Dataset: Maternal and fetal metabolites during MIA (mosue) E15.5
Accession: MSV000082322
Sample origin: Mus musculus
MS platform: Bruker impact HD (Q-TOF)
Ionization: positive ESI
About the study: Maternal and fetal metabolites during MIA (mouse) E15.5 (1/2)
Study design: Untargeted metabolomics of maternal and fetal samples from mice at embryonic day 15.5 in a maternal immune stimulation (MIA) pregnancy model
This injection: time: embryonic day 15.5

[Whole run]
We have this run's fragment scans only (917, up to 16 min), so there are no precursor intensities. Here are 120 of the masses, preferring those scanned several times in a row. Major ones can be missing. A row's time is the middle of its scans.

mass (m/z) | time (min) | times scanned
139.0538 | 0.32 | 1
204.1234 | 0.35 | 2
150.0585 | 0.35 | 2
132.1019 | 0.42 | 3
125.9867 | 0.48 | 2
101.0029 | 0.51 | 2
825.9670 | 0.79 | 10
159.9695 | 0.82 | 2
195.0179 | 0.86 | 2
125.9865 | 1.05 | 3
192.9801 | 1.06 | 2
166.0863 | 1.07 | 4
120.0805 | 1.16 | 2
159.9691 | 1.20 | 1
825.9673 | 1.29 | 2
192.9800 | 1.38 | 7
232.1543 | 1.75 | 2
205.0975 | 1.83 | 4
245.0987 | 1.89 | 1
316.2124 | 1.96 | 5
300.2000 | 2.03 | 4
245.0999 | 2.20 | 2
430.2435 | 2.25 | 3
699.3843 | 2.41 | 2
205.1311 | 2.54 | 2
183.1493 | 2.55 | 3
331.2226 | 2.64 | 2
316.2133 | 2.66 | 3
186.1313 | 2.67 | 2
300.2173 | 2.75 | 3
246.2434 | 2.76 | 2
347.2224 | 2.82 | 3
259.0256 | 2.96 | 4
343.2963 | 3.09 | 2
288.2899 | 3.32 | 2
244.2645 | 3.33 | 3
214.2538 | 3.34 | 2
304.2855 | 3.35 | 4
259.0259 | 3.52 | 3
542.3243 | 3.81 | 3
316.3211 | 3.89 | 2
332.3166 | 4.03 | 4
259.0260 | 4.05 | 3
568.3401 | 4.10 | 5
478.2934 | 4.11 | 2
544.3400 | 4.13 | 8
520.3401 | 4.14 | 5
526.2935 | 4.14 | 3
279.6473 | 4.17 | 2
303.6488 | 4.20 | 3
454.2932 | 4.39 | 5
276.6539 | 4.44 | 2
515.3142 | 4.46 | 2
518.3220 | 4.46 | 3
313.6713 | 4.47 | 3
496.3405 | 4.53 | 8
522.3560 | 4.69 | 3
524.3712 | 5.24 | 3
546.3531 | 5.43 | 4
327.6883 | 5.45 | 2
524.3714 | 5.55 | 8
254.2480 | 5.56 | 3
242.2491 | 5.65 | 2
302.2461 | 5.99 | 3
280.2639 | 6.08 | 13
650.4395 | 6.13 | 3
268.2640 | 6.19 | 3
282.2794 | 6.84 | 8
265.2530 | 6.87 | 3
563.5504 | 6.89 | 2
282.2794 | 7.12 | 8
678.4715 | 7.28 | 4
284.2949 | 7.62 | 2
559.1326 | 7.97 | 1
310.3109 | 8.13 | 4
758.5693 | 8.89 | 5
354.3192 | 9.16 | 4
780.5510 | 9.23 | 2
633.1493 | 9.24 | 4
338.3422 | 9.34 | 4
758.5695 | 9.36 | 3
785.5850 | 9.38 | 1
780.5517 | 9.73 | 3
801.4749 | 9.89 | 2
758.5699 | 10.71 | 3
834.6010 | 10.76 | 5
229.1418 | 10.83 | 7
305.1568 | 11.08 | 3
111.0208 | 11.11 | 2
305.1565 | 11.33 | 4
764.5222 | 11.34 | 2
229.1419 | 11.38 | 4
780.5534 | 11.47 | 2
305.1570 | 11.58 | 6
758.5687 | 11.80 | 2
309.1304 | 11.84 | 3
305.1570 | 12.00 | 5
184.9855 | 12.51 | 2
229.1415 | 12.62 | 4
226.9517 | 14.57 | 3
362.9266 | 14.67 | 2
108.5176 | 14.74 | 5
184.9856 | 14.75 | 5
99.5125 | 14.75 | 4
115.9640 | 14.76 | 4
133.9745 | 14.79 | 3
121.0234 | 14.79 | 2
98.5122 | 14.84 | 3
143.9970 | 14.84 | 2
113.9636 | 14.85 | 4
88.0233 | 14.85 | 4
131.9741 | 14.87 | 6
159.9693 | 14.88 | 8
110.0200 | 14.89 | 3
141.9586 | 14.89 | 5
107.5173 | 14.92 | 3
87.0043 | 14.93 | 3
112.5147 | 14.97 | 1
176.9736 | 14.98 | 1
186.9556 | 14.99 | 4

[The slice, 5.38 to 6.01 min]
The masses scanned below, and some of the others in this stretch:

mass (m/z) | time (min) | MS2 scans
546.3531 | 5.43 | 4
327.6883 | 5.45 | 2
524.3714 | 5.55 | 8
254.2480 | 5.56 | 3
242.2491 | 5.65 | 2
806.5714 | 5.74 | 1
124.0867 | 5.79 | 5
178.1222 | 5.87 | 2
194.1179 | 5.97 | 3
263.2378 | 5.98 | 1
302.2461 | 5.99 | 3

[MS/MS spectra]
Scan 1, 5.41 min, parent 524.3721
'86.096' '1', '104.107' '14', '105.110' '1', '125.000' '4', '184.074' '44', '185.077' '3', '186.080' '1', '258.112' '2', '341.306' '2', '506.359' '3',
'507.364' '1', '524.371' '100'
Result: lysophosphatidylcholine; LPC 18:0; C26H54NO7P; [M+H]+.
Peak formulas, by exact mass: 104.107 C5H14NO+ | 125.000 C2H6O4P+ | 506.359 C26H53NO6P+ (H2O lost) | 524.371 C26H55NO7P+ precursor

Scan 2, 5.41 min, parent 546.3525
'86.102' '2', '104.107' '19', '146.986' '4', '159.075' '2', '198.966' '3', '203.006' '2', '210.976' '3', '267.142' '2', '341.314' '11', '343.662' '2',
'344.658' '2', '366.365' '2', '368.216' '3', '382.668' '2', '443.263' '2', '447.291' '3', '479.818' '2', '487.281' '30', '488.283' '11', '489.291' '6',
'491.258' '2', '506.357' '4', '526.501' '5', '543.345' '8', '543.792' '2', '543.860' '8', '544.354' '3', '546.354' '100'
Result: Likely the lipid LPC 18:0 (C26H54NO7P, [M+Na]+). Confidence 0.76.
Peak formulas, by exact mass: 104.107 C5H14NO+ | 487.281 C23H45NaO7P+ (C3H9N lost) | 489.291 C23H47NaO7P+ (C3H7N lost) | 546.354 C26H54NNaO7P+ precursor

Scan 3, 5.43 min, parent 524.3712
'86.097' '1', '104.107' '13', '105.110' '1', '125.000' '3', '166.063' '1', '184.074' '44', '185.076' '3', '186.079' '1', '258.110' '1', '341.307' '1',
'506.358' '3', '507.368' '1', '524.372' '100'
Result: Fragments are those of a lysophosphatidylcholine. Mass fits LPC 18:0, C26H54NO7P, as [M+H]+.
Peak formulas, by exact mass: 104.107 C5H14NO+ | 125.000 C2H6O4P+ | 506.358 C26H53NO6P+ (H2O lost) | 524.372 C26H55NO7P+ precursor

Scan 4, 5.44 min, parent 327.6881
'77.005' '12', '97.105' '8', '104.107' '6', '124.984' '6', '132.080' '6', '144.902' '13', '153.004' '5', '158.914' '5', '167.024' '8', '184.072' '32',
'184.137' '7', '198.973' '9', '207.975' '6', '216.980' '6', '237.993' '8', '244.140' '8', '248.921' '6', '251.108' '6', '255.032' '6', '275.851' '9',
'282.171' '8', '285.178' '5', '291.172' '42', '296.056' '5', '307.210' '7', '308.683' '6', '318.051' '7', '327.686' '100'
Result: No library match. Formula: undetermined.

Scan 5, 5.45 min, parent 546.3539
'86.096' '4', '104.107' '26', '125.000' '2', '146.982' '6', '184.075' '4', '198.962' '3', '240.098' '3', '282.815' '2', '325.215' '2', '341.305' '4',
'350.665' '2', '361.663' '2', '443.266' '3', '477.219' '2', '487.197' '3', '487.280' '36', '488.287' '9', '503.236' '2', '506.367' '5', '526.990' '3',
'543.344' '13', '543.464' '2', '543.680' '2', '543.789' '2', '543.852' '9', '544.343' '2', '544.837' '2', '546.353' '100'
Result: Likely the lipid LPC 18:0 (C26H54NO7P, [M+Na]+). Confidence 0.82.
Peak formulas, by exact mass: 86.096 C5H12N+ | 104.107 C5H14NO+ | 146.982 C2H5NaO4P+ | 184.075 C12H10NO+ | 341.305 C21H41O3+ | 487.280 C23H45NaO7P+ (C3H9N lost) | 546.353 C26H54NNaO7P+ precursor

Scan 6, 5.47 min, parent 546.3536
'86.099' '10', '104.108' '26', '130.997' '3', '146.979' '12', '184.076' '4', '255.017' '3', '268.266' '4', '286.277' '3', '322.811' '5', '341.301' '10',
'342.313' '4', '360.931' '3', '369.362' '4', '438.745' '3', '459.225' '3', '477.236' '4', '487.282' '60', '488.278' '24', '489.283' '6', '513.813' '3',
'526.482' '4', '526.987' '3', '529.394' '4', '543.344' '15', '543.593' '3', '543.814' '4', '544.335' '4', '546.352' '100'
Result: The ion is C26H54NNaO7P+. A better scan would help confirm this.

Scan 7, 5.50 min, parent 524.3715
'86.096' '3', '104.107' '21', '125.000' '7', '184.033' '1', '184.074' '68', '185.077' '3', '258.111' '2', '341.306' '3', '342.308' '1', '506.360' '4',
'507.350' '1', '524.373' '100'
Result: Fragments are those of a lysophosphatidylcholine. Mass fits LPC 18:0, C26H54NO7P, as [M+H]+. Branching and the place of the chain on the backbone are not determined.
Peak formulas, by exact mass: 104.107 C5H14NO+ | 184.074 C5H15NO4P+ | 506.360 C26H53NO6P+ (H2O lost) | 524.373 C26H55NO7P+ precursor

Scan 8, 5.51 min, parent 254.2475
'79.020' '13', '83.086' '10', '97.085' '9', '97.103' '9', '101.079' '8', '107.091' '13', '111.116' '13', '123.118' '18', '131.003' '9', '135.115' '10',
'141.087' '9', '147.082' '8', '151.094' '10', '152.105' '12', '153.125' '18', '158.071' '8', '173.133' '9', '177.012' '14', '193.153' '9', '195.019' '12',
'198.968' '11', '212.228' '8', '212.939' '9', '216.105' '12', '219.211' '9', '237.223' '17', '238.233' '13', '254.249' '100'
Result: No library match. Formula: undetermined. Neutral losses: H2O + NH3 to 219.211.

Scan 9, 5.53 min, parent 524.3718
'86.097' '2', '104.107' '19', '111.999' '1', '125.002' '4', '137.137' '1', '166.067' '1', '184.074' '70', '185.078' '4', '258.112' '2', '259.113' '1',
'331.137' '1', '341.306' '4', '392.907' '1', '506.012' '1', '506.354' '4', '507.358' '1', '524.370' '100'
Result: Fragments are those of a lysophosphatidylcholine. Mass fits LPC 18:0, C26H54NO7P, as [M+H]+.
Peak formulas, by exact mass: 104.107 C5H14NO+ | 184.074 C5H15NO4P+ | 341.306 C21H41O3+ (C5H14NO4P lost) | 524.370 C26H55NO7P+ precursor

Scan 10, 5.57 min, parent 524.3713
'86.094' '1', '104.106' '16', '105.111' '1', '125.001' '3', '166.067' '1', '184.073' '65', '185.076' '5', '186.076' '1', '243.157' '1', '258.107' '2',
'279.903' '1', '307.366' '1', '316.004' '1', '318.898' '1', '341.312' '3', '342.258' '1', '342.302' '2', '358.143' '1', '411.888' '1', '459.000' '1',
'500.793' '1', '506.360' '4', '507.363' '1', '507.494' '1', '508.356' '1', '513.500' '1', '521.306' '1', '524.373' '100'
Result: lysophosphatidylcholine; LPC 18:0; C26H54NO7P; [M+H]+.
Peak formulas, by exact mass: 104.106 C5H14NO+ | 184.073 C5H15NO4P+ | 506.360 C26H53NO6P+ (H2O lost) | 524.373 C26H55NO7P+ precursor

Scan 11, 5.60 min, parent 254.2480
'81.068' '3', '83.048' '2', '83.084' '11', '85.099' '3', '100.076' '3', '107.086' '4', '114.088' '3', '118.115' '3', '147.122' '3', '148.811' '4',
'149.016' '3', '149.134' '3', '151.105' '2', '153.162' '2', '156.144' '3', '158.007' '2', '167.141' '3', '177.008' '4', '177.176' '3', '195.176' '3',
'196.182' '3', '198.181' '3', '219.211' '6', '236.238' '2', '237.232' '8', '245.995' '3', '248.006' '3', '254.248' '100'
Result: The ion is C16H32NO+. A better scan would help confirm this.

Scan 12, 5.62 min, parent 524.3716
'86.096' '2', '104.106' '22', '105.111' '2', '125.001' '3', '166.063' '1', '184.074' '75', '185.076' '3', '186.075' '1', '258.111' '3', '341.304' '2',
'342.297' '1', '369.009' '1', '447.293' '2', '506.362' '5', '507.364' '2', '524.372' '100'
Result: Level 3: LPC 18:0 | C26H54NO7P | [M+H]+.
Peak formulas, by exact mass: 104.106 C5H14NO+ | 524.372 C26H55NO7P+ precursor

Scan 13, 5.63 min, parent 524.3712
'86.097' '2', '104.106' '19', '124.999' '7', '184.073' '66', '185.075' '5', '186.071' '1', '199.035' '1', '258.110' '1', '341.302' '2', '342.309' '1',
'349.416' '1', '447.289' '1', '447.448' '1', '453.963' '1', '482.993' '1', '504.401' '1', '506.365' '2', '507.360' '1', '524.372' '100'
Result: LPC 18:0, C26H54NO7P, [M+H]+; lysophosphatidylcholine by its class-specific fragments.
Peak formulas, by exact mass: 104.106 C5H14NO+ | 124.999 C2H6O4P+ | 184.073 C5H15NO4P+ | 524.372 C26H55NO7P+ precursor

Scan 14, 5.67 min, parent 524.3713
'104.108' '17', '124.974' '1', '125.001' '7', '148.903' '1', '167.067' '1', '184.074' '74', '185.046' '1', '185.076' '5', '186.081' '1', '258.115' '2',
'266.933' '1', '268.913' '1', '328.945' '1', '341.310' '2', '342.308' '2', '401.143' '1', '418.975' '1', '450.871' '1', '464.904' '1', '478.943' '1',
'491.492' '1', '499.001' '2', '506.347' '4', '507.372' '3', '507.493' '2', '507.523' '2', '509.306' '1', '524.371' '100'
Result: lysophosphatidylcholine; LPC 18:0; C26H54NO7P; [M+H]+.

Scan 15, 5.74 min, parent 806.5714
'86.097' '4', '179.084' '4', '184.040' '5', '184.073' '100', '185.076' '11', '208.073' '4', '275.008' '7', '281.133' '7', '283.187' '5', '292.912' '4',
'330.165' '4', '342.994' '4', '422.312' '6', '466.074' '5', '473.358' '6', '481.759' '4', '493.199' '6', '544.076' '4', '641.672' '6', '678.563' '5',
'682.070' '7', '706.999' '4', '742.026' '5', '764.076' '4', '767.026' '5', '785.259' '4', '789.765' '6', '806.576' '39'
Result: [M+H]+ of PC 38:6, C46H80NO8P (rule-based lipid annotation).
Peak formulas, by exact mass: 86.097 C5H12N+ | 179.084 C14H11+ | 184.073 C5H15NO4P+ | 275.008 C13H8O5P+ | 281.133 C22H17+ | 330.165 C12H29NO7P+ | 473.358 C30H49O4+

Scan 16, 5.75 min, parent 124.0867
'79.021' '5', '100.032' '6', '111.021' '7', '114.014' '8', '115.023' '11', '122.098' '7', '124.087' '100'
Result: Ion C6H10N3+, likely [M+H]+ of C6H9N3; structure open.

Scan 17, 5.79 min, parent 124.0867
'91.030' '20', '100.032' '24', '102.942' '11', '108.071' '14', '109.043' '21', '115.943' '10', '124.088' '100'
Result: Ion formula probably C6H10N3+. A better scan would help confirm this.

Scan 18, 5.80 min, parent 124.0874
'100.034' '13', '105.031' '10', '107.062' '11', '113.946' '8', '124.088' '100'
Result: Ion formula probably C6H10N3+. A better scan would help confirm this.

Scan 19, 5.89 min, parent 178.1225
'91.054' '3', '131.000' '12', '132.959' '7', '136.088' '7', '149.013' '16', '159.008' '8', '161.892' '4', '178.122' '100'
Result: Ion formula probably C11H16NO+.

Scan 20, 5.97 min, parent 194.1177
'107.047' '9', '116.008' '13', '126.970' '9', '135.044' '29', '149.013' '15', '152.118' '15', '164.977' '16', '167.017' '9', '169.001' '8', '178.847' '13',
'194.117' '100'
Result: Ion formula probably C11H16NO2+.

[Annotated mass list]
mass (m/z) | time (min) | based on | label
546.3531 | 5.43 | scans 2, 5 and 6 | likely LPC 18:0, C26H54NO7P [M+Na]+
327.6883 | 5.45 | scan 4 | not assigned
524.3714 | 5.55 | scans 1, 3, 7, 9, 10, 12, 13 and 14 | LPC 18:0, C26H54NO7P [M+H]+
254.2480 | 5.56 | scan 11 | probably C16H32NO+
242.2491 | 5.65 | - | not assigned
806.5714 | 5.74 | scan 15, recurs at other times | PC 38:6, C46H80NO8P [M+H]+ (perhaps background, or a peak's tail)
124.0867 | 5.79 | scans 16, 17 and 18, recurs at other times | probably C6H9N3 [M+H]+ (perhaps background, or a peak's tail)
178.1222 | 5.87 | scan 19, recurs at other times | tentatively C11H16NO+ (perhaps background, or a peak's tail)
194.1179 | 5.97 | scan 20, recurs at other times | tentatively C11H16NO2+ (perhaps background, or a peak's tail)
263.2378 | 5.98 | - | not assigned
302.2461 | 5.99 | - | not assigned